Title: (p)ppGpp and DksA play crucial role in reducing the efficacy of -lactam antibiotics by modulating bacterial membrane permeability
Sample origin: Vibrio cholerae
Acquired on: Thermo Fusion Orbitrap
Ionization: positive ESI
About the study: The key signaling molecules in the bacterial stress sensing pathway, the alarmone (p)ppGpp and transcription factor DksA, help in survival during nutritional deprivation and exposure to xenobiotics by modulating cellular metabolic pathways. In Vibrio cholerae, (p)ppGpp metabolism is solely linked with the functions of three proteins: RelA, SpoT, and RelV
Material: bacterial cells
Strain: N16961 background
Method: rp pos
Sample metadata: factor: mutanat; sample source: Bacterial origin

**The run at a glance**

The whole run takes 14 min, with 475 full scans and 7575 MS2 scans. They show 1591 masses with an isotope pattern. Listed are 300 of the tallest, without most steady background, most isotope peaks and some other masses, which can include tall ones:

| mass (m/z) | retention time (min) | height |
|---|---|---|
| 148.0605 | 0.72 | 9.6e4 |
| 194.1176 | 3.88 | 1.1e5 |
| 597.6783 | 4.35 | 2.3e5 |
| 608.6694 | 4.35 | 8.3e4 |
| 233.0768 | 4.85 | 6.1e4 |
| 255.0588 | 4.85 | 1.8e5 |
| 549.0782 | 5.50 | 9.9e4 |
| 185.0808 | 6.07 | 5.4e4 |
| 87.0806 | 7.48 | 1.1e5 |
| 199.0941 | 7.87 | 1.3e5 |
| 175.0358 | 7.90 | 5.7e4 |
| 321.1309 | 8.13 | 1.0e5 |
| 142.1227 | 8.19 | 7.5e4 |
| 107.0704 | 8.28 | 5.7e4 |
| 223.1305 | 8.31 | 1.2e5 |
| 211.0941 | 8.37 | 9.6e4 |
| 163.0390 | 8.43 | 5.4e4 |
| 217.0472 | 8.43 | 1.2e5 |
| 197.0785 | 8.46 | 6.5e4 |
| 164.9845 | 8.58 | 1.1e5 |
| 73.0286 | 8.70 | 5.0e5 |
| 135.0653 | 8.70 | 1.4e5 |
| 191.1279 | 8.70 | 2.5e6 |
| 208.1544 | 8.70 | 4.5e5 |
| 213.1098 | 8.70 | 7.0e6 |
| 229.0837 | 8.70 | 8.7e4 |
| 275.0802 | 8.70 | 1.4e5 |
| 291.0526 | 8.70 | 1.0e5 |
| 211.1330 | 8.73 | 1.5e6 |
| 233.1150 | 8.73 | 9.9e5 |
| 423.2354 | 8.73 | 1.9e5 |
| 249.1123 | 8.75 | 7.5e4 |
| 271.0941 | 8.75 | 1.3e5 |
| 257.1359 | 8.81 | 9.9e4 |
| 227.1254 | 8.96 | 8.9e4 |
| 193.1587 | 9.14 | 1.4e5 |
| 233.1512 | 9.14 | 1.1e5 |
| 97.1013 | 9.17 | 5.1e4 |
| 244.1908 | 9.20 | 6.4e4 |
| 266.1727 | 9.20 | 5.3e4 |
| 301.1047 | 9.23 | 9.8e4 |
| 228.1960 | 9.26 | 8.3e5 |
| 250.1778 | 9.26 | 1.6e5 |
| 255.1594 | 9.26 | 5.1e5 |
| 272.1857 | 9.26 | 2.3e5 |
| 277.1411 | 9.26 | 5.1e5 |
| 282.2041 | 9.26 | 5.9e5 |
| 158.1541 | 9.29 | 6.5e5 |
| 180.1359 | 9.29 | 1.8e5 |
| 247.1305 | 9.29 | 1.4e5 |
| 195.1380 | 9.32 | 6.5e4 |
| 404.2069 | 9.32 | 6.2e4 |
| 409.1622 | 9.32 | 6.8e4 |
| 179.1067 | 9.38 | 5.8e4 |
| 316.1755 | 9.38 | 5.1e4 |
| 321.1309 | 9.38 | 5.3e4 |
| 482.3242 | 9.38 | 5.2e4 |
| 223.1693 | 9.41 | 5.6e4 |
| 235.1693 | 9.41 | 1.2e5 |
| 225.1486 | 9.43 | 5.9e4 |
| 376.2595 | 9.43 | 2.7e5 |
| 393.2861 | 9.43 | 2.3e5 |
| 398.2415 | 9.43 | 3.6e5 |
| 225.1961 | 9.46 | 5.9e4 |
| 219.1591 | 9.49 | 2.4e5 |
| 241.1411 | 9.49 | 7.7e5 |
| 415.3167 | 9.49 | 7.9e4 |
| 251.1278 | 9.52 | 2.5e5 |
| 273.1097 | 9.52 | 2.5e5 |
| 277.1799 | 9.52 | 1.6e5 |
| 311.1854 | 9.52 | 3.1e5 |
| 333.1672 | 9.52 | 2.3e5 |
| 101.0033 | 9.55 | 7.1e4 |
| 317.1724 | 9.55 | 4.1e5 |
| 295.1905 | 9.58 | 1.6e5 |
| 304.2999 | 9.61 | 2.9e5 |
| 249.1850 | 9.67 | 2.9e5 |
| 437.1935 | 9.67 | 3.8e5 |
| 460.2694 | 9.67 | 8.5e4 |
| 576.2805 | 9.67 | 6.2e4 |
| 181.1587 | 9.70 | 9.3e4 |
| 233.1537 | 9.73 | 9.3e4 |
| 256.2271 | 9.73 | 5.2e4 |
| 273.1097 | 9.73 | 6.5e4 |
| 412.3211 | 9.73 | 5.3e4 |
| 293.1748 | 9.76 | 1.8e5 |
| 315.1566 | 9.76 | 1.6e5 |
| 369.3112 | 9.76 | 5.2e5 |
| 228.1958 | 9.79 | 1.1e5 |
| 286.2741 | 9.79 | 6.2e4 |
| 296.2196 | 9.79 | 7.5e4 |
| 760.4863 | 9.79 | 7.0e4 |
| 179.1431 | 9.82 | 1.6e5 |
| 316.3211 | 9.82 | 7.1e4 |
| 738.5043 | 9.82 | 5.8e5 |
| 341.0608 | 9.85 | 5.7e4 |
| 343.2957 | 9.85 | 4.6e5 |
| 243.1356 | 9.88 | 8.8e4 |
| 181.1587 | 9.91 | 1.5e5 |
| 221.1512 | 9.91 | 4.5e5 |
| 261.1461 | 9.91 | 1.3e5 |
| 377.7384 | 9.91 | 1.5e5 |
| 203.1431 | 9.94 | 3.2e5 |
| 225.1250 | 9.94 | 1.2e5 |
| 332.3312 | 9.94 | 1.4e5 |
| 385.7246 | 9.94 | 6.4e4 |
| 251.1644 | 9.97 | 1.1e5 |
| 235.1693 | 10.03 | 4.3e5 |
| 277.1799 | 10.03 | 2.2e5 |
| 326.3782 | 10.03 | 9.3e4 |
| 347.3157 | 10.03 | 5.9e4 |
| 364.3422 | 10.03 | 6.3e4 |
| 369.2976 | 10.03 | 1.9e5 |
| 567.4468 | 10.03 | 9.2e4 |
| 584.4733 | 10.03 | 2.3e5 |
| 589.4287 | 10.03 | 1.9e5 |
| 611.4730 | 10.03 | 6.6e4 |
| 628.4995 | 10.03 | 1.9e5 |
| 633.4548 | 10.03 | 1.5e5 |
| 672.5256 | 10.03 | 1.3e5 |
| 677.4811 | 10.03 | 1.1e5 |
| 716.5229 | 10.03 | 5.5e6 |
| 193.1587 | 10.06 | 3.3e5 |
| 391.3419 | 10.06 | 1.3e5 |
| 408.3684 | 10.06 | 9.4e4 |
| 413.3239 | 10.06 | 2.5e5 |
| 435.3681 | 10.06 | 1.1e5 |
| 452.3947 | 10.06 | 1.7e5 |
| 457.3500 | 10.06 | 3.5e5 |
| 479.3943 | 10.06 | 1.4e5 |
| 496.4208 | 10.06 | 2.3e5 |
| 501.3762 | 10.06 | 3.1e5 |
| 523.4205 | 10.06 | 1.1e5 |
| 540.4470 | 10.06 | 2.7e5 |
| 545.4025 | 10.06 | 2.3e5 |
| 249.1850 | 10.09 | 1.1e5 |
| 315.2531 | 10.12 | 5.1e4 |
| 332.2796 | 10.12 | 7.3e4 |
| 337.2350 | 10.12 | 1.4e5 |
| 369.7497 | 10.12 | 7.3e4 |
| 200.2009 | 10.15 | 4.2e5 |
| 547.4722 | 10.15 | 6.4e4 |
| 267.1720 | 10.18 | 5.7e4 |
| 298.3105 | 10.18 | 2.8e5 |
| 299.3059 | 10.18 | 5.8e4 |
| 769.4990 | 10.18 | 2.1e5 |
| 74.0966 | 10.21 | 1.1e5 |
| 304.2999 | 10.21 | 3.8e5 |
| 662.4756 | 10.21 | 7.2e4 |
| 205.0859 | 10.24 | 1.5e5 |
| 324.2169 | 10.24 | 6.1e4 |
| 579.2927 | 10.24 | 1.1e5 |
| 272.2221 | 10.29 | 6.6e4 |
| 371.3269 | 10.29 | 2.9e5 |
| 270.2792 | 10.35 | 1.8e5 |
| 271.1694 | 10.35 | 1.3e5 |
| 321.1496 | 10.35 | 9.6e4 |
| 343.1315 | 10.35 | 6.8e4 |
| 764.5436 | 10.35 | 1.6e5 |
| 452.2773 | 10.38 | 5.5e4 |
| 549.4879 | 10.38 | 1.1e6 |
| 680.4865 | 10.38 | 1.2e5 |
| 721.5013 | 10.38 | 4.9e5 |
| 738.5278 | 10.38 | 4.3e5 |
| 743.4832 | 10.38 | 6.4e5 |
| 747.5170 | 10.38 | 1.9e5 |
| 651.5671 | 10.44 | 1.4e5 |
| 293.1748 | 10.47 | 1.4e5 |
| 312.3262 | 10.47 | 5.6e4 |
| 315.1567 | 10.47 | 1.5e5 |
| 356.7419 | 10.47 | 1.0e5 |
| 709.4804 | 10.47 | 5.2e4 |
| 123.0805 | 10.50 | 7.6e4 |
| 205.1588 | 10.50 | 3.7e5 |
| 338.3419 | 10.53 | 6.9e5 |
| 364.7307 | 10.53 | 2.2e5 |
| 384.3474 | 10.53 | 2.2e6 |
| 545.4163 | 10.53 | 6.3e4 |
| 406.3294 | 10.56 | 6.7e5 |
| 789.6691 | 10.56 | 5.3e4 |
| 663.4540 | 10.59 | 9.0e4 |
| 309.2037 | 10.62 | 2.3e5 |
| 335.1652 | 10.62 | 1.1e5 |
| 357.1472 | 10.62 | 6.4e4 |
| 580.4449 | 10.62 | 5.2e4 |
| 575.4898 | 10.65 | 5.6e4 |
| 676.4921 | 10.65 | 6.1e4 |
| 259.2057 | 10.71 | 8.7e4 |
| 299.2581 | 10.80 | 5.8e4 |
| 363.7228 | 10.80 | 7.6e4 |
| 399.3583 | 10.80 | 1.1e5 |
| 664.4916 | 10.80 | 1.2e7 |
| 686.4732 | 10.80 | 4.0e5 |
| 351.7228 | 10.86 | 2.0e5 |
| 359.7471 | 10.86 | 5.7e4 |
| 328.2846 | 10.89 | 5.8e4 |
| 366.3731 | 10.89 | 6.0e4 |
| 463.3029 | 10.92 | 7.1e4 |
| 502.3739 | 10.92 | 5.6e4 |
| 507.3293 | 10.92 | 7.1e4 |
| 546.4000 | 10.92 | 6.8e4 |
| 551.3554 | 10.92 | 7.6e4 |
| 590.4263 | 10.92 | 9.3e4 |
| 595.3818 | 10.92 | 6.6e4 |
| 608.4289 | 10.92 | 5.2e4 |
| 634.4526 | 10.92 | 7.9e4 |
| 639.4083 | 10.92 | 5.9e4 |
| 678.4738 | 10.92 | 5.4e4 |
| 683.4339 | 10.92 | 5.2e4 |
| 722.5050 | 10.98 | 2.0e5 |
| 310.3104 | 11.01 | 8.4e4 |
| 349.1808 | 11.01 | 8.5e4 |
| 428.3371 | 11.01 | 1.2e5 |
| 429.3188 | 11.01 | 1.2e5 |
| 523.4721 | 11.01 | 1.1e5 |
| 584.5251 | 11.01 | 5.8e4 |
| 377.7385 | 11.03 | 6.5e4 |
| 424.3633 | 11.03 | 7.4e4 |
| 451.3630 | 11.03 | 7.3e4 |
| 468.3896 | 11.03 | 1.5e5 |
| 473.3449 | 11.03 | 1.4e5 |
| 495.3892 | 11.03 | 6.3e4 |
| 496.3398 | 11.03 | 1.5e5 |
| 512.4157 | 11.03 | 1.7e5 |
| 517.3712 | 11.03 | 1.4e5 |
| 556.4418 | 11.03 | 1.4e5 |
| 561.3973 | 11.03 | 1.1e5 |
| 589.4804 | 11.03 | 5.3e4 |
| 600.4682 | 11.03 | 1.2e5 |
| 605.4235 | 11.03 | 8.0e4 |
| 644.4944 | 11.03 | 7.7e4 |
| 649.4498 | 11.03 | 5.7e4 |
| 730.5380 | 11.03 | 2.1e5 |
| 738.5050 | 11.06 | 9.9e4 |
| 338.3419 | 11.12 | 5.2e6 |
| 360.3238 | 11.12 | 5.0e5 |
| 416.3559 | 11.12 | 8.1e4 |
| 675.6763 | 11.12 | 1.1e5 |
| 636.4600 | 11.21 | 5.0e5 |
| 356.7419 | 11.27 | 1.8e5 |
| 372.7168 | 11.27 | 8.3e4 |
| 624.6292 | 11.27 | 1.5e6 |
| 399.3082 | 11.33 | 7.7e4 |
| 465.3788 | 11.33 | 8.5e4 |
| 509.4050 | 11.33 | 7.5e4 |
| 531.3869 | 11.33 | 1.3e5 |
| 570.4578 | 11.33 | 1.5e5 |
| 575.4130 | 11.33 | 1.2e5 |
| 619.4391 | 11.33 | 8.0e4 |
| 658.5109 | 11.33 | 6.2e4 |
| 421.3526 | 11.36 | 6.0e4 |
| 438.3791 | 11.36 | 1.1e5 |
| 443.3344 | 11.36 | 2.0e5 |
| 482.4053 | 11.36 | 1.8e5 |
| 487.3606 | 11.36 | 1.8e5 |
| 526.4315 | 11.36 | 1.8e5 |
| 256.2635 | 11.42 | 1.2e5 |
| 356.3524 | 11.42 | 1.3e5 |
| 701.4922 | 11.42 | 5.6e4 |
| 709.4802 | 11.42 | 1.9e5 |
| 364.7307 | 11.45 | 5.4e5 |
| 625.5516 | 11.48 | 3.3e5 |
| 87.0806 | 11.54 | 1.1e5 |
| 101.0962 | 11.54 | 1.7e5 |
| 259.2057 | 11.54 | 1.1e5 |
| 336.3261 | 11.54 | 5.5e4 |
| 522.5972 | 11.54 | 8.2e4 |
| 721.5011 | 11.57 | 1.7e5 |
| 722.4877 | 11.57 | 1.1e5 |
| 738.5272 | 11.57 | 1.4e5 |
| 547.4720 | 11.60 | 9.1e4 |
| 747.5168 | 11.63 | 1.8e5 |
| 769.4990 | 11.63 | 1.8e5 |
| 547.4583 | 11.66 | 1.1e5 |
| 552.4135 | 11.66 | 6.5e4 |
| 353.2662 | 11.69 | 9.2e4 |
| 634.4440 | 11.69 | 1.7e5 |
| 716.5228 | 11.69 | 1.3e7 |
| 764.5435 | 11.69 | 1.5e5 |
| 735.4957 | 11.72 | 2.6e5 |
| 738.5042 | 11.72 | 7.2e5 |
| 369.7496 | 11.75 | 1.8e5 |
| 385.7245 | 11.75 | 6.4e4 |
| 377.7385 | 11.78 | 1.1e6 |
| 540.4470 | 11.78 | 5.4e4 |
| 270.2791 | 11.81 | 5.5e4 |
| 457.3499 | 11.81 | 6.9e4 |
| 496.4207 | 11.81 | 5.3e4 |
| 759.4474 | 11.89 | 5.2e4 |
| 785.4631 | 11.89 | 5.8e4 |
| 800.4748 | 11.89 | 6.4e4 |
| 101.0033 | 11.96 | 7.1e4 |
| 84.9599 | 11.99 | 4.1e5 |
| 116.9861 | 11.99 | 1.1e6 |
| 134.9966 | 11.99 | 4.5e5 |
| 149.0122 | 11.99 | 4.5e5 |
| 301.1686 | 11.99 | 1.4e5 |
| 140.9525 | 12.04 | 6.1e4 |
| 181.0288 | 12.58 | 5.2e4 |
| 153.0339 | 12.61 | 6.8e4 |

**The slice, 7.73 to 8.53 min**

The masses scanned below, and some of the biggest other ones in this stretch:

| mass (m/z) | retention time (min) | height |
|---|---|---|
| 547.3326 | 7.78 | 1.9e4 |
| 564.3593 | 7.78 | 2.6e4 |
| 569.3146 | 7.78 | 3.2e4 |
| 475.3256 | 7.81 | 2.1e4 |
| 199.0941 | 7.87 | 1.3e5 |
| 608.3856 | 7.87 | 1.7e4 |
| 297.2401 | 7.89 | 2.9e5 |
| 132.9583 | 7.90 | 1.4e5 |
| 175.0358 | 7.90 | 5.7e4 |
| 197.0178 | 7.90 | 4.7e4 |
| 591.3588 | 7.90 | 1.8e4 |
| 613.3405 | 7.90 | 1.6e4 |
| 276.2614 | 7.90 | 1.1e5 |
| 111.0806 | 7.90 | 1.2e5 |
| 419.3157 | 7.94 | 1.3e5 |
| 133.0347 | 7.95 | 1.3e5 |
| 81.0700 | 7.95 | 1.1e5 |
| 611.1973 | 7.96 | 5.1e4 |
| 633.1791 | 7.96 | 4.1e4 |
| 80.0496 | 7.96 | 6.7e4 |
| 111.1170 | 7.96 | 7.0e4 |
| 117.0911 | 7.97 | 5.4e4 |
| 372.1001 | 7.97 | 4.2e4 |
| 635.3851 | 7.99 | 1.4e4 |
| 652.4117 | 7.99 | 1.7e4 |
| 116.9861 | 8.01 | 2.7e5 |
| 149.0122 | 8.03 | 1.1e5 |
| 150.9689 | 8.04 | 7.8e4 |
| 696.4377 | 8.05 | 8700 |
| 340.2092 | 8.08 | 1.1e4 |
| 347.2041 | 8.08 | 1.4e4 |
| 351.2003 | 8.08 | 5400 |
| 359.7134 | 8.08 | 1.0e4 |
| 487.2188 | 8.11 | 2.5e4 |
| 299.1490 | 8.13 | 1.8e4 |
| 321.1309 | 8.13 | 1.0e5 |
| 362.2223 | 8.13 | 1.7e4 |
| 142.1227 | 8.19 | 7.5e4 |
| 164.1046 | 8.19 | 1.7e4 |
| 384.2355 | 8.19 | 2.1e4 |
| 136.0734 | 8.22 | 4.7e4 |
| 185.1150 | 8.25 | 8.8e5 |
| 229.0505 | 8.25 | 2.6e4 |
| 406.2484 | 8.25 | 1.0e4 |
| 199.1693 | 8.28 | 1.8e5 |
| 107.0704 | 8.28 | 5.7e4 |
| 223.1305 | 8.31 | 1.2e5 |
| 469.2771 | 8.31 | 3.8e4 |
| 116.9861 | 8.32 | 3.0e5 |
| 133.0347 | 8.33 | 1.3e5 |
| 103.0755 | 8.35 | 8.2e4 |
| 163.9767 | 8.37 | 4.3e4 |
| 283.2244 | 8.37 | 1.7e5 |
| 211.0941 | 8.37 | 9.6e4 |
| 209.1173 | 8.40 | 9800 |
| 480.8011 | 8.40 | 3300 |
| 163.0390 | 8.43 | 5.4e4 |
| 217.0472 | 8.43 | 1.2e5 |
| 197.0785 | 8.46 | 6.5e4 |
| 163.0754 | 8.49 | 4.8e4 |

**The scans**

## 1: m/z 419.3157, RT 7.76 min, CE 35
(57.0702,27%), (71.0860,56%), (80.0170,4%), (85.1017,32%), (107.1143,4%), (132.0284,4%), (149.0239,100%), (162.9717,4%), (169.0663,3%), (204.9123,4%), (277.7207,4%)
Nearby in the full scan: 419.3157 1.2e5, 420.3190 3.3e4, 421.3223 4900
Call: Formula candidates: C26H43O4+, score 0.88. Top candidate: [M+H]+ of C26H42O4. If C26H43O4+: fragment formulas: 149.0239 C8H5O3+, 85.1017 C6H13+, 71.0860 C5H11+, 57.0702 C4H9+.

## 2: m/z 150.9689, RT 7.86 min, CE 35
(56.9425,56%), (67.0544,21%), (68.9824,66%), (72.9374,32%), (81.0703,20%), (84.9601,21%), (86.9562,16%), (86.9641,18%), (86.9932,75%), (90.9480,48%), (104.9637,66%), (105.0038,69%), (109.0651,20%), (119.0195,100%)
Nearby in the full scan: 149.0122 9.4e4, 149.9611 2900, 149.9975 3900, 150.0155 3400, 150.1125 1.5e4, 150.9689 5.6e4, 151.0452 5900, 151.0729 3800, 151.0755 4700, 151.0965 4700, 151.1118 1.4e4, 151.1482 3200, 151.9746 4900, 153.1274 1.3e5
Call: Probably not a sample metabolite as such: iron adduct ion, FeC2H7O4+.

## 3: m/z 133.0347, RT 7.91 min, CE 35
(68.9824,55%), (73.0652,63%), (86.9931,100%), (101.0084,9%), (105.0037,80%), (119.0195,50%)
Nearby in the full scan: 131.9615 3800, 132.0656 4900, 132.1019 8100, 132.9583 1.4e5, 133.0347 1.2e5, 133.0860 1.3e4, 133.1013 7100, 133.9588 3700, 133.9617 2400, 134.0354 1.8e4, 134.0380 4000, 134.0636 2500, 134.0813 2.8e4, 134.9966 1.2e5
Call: Probably not a sample metabolite as such: magnesium adduct ion, MgC3H9O4+. The spectrum may be mixed.

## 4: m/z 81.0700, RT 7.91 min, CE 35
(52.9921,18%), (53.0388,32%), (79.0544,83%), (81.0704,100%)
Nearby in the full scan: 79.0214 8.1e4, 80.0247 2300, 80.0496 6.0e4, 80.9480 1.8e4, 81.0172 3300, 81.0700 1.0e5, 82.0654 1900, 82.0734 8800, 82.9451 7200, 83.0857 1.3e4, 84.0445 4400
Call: Composition C6H9+; not identified further. A better scan would help confirm this.

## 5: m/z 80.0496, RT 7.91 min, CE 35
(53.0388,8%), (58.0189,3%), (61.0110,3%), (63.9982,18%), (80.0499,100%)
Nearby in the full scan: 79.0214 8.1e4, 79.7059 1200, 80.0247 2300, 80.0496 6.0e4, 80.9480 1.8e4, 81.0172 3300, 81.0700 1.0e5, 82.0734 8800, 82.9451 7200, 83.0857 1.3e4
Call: Ion formula probably C5H6N+.

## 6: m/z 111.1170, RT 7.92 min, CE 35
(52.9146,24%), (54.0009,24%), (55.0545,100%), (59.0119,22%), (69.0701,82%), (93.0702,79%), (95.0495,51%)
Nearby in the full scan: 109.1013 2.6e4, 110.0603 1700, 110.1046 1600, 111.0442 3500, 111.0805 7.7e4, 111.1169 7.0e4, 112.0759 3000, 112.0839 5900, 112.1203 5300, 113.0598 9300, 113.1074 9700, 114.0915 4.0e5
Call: Composition C8H15+; not identified further. The spectrum may be mixed.

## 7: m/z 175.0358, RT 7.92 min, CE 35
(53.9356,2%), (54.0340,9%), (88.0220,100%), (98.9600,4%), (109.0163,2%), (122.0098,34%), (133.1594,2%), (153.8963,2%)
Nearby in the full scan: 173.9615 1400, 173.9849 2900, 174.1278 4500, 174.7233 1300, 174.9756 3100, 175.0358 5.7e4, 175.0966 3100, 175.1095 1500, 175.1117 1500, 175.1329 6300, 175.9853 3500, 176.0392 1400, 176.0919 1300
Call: Composition C6H11N2S2+; not identified further.
Peaks:
122.0098: C3H8NS2+ loss of C3H3N
88.0220: C3H6NS+ loss of C3H5NS
54.0340: C3H4N+

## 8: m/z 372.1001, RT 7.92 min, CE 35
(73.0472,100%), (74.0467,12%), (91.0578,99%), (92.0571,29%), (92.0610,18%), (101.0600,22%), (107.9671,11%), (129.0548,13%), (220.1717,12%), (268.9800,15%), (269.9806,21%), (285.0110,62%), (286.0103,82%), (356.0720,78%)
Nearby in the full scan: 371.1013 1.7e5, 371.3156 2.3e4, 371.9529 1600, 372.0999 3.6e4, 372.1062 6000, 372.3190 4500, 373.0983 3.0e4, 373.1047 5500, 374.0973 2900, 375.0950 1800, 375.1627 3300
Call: Reads as metal adduct ion. A better scan would help confirm this.

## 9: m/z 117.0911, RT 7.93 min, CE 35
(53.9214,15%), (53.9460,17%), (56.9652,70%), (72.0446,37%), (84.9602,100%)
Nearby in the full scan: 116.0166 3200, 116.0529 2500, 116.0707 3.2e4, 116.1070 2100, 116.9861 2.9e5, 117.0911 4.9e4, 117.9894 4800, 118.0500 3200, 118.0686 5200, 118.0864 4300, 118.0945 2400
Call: C6H13O2+; most likely C6H12O2 as [M+H]+. No structure assigned. Some main peaks are unassigned, so the spectrum may be mixed. The spectrum may be mixed.

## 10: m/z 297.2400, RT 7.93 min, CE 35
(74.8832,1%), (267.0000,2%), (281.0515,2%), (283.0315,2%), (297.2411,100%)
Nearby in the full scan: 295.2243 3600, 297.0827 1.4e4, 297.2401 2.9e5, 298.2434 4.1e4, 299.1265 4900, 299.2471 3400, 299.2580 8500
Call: Composition C16H34NaO3+; not identified further. This ion alone may not settle the call.

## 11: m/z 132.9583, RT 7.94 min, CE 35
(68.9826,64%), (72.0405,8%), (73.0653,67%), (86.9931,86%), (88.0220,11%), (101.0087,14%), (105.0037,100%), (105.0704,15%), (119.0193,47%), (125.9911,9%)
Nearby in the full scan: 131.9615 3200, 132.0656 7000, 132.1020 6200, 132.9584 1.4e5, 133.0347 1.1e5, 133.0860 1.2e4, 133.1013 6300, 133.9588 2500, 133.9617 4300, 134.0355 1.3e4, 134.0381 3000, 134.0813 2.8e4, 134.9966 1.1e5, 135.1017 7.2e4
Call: No confident match or formula.

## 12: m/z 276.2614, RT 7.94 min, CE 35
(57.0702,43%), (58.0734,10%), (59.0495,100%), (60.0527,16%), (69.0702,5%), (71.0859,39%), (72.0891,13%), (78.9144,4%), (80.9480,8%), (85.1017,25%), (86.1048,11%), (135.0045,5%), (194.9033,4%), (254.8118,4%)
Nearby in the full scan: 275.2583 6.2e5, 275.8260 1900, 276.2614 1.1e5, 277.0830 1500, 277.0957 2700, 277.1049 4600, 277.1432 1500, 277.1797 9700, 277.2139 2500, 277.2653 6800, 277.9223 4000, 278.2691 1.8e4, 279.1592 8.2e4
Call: C16H35O3+; most likely C16H34O3 as [M+H]+. No structure assigned. The selected precursor is its M+1 isotope peak.

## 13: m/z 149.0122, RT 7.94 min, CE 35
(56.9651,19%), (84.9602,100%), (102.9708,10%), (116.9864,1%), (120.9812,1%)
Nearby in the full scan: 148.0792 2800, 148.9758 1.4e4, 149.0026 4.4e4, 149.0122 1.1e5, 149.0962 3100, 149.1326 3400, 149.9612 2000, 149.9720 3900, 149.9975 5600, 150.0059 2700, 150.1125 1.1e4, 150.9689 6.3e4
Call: Probably not a sample metabolite as such: calcium adduct ion, CaC3H9O4+.

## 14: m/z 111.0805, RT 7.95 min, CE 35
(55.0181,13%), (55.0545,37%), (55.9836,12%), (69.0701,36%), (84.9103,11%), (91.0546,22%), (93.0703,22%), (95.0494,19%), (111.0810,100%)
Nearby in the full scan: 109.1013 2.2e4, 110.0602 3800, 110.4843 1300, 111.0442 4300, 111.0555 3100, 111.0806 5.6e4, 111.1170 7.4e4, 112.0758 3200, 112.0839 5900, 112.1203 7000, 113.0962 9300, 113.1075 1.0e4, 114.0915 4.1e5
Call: C7H11O+; most likely C7H10O as [M+H]+. No structure assigned. The spectrum may be mixed.
Peaks:
111.0810: precursor
95.0494: C6H7O+ loss of CH4
93.0703: C7H9+ loss of H2O
69.0701: C5H9+ loss of C2H2O
55.0545: C4H7+ loss of C3H4O
55.0181: C3H3O+ loss of C4H8

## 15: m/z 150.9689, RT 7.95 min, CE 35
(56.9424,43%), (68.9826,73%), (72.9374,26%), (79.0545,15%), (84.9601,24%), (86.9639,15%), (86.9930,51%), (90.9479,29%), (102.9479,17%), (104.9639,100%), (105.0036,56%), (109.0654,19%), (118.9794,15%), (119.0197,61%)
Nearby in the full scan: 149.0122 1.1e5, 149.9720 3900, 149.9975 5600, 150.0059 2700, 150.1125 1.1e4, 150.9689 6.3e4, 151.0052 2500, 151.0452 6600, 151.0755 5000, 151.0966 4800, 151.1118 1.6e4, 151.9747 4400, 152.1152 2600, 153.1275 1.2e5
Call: Probably not a sample metabolite as such: iron adduct ion, FeC2H7O4+.

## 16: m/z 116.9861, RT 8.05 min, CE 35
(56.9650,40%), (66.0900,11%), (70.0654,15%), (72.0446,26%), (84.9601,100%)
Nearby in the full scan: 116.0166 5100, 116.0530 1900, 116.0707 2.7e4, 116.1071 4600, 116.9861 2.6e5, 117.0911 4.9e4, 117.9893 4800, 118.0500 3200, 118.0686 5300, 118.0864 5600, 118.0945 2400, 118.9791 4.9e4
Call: Reads as inorganic or metal-containing ion. A better scan would help confirm this.

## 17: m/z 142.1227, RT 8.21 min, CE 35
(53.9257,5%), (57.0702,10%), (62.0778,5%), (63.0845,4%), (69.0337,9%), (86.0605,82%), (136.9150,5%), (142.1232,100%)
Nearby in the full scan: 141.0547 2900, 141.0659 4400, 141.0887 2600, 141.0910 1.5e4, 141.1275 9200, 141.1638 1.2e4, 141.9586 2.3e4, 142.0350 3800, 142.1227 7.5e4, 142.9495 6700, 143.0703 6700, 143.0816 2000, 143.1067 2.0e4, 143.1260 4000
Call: C8H16NO+; most likely C8H15NO as [M+H]+. No structure assigned.
Peaks:
142.1232: precursor
86.0605: C4H8NO+ loss of C4H8
69.0337: C4H5O+ loss of C4H11N
57.0702: C4H9+ loss of C4H7NO
Structure candidates for C8H15NO [M+H]+, most likely first:
1-(2-methylpropyl)pyrrolidin-2-one, CC(C)CN1CCCC1=O: 0.10
1-butylpyrrolidin-2-one, CCCCN1CCCC1=O: 0.09
something else: 0.81

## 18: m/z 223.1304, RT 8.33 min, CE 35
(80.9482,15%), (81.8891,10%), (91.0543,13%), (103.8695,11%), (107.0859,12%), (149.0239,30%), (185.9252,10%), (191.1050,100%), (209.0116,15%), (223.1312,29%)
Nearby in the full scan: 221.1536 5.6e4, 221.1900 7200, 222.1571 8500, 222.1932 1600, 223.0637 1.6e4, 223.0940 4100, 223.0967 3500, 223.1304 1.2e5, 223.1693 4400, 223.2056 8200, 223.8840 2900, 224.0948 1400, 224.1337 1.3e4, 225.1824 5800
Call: Losses from the precursor: CH4O to 191.1050.

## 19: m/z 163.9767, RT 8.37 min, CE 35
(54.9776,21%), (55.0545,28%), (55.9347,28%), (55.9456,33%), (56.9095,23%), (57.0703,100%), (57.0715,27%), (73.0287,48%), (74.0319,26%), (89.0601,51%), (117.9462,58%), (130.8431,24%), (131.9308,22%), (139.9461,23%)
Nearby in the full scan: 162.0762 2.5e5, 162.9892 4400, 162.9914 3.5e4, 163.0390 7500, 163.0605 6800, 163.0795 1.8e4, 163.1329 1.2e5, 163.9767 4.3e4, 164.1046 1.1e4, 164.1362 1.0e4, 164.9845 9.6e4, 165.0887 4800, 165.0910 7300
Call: No annotation.

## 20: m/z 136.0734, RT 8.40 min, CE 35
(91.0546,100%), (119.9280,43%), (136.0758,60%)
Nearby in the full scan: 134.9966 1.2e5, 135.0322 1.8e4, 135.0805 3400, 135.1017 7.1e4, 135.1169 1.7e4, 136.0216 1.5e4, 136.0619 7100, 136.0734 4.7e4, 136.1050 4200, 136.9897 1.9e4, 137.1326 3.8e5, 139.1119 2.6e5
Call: Composition C6H11NNaO+; not identified further. This ion alone may not settle the call.

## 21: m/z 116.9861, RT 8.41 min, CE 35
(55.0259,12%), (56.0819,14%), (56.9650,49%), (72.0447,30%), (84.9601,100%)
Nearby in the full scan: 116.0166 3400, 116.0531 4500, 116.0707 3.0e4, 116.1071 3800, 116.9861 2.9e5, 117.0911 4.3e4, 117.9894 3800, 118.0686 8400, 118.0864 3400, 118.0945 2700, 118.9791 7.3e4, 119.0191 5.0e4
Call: Reads as inorganic or metal-containing ion. A better scan would help confirm this.

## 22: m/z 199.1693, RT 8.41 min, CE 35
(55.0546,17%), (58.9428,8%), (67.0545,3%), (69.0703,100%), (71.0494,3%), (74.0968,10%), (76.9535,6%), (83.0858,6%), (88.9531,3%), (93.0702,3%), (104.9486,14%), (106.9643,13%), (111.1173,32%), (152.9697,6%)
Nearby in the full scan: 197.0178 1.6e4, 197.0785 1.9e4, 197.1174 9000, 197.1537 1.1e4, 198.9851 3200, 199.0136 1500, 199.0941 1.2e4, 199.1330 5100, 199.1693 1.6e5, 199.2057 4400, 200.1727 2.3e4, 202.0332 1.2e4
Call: Composition C12H23O2+; not identified further.
Peaks:
111.1173: C8H15+ loss of C4H8O2
83.0858: C6H11+
69.0703: C5H9+
55.0546: C4H7+

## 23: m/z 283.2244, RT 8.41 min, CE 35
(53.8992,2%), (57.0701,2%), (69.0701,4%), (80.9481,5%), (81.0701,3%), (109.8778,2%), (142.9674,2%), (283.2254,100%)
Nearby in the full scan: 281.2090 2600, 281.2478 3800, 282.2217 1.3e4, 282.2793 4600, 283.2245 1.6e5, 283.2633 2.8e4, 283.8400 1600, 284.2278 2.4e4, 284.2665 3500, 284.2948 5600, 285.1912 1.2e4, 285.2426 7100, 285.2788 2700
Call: Composition C15H32NaO3+; not identified further. This ion alone may not settle the call.

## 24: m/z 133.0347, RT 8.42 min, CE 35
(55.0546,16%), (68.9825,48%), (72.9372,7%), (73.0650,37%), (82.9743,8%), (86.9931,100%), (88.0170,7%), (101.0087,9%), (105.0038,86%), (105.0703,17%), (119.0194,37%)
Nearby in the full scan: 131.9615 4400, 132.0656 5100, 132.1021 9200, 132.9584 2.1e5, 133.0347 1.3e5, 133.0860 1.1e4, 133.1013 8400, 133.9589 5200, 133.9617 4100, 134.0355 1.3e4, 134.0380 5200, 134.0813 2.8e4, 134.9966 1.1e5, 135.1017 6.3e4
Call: Probably not a sample metabolite as such: magnesium adduct ion, MgC3H9O4+. The spectrum may be mixed.

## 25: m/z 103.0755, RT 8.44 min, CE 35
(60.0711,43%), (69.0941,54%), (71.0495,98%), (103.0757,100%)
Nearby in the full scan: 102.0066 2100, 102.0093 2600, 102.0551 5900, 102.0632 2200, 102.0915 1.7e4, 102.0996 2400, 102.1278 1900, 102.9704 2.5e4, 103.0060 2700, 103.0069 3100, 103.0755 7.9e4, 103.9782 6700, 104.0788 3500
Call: C5H11O2+; most likely C5H10O2 as [M+H]+. No structure assigned.
Peaks:
103.0757: precursor
71.0495: C4H7O+ loss of CH4O
Structure candidates for C5H10O2 [M+H]+, most likely first:
Methyl butyrate, CCCC(=O)OC: 0.34
2-methoxy-3-methylcyclopropan-1-ol, COC1C(C)C1O: 0.05
2-methoxy-3-methyloxetane, COC1OCC1C: 0.04
something else: 0.57

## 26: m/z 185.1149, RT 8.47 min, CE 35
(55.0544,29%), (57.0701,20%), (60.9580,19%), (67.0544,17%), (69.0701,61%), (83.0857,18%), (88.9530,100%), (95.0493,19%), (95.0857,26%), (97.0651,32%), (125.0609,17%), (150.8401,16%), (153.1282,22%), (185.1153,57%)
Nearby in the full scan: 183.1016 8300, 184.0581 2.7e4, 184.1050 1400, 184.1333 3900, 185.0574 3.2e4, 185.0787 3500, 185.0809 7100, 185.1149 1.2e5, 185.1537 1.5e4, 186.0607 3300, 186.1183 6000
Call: Ion formula probably C8H18NaO3+.
Peaks:
185.1153: precursor
97.0651: C6H9O+
95.0857: C7H11+
83.0857: C6H11+
69.0701: C5H9+
67.0544: C5H7+
57.0701: C4H9+
55.0544: C4H7+

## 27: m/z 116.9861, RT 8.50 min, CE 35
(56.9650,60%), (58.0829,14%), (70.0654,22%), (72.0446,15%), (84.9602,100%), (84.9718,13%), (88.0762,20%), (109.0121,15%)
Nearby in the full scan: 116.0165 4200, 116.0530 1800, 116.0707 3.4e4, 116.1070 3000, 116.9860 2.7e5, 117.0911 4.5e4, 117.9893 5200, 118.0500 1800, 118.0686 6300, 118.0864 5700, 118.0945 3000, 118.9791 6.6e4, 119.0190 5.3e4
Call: Reads as inorganic or metal-containing ion. A better scan would help confirm this.

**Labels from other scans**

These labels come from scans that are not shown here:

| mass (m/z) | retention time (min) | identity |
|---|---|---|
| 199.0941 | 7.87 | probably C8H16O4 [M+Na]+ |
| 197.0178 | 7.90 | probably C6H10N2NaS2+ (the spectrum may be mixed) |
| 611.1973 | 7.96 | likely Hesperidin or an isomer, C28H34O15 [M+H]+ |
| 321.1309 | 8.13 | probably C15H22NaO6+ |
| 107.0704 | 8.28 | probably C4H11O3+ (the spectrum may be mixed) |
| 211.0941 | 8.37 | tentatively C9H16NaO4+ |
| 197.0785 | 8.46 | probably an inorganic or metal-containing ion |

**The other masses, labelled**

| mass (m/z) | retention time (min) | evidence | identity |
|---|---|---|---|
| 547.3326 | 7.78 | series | likely a PEG-type polymer or detergent, in a series 44.026 Da apart in neutral mass |
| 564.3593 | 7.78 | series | likely a PEG-type polymer or detergent, in a series 44.026 Da apart in neutral mass |
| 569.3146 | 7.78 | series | likely a PEG-type polymer or detergent, in a series 44.026 Da apart in neutral mass |
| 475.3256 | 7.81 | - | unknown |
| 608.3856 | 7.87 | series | likely a PEG-type polymer or detergent, in a series 44.026 Da apart in neutral mass |
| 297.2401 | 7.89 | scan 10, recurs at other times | probably C16H34NaO3+ (perhaps background, or a peak's tail) |
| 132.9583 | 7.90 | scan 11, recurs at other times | unknown (perhaps background, or a peak's tail) |
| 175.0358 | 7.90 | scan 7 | C6H11N2S2+ |
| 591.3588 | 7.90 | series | likely a PEG-type polymer or detergent, in a series 44.026 Da apart in neutral mass |
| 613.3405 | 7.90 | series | likely a PEG-type polymer or detergent, in a series 44.026 Da apart in neutral mass |
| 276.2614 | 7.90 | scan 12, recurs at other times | perhaps an isotope peak of C16H35O3+ (perhaps background, or a peak's tail) |
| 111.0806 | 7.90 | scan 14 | probably C7H10O [M+H]+ (the spectrum may be mixed) |
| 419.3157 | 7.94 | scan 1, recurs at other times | unknown (perhaps background, or a peak's tail) |
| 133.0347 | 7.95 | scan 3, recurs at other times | probably a magnesium adduct ion (perhaps background, or a peak's tail) |
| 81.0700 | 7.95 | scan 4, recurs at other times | probably C6H9+ (perhaps background, or a peak's tail) |
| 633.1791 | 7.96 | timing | probably [M+Na]+ of the molecule that gives 611.1973 (likely Hesperidin or an isomer) |
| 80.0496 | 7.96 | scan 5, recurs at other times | tentatively C5H6N+ (perhaps background, or a peak's tail) |
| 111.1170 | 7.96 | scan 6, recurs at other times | probably C8H15+ (the spectrum may be mixed) (perhaps background, or a peak's tail) |
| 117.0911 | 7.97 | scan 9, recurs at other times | probably C6H12O2 [M+H]+ (the spectrum may be mixed) (perhaps background, or a peak's tail) |
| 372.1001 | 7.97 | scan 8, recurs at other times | probably a metal adduct ion (perhaps background, or a peak's tail) |
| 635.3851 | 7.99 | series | likely a PEG-type polymer or detergent, in a series 44.026 Da apart in neutral mass |
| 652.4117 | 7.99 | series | likely a PEG-type polymer or detergent, in a series 44.026 Da apart in neutral mass |
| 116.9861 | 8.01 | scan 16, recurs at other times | probably an inorganic or metal-containing ion (perhaps background, or a peak's tail) |
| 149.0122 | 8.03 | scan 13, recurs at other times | probably a calcium adduct ion (perhaps background, or a peak's tail) |
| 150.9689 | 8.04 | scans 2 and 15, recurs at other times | probably an iron adduct ion (perhaps background, or a peak's tail) |
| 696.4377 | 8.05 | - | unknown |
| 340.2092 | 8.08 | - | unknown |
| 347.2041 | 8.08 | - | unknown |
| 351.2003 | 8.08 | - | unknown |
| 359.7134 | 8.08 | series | likely a PEG-type polymer or detergent, in a series 44.026 Da apart in neutral mass |
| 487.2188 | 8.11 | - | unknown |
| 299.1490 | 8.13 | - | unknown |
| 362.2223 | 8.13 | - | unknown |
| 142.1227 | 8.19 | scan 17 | probably C8H15NO [M+H]+ |
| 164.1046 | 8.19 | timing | probably [M+Na]+ of the molecule that gives 142.1227 (C8H15NO) |
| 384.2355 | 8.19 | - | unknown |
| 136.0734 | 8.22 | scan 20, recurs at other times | probably C6H11NNaO+ (perhaps background, or a peak's tail) |
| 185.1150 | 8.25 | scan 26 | tentatively C8H18NaO3+ |
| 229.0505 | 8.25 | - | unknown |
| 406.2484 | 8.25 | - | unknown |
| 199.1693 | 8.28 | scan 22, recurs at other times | C12H23O2+ (perhaps background, or a peak's tail) |
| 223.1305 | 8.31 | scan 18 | unknown |
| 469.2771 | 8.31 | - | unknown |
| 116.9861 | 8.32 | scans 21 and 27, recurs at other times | probably an inorganic or metal-containing ion (perhaps background, or a peak's tail) |
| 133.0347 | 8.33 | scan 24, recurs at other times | probably a magnesium adduct ion (perhaps background, or a peak's tail) |
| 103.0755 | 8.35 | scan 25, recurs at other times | probably C5H10O2 [M+H]+ (perhaps background, or a peak's tail) |
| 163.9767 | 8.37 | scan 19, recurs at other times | unknown (perhaps background, or a peak's tail) |
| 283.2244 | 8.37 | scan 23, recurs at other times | probably C15H32NaO3+ (perhaps background, or a peak's tail) |
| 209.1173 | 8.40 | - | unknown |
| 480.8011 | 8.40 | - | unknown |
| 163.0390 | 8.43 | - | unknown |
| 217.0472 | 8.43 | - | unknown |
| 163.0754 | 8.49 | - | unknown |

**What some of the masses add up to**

- At 7.96 min, 2 masses probably come from one molecule, likely Hesperidin or an isomer (C28H34O15): 611.1973 [M+H]+ and 633.1791 [M+Na]+.
- At 8.19 min, 2 masses probably come from one molecule, C8H15NO: 142.1227 [M+H]+ and 164.1046 [M+Na]+.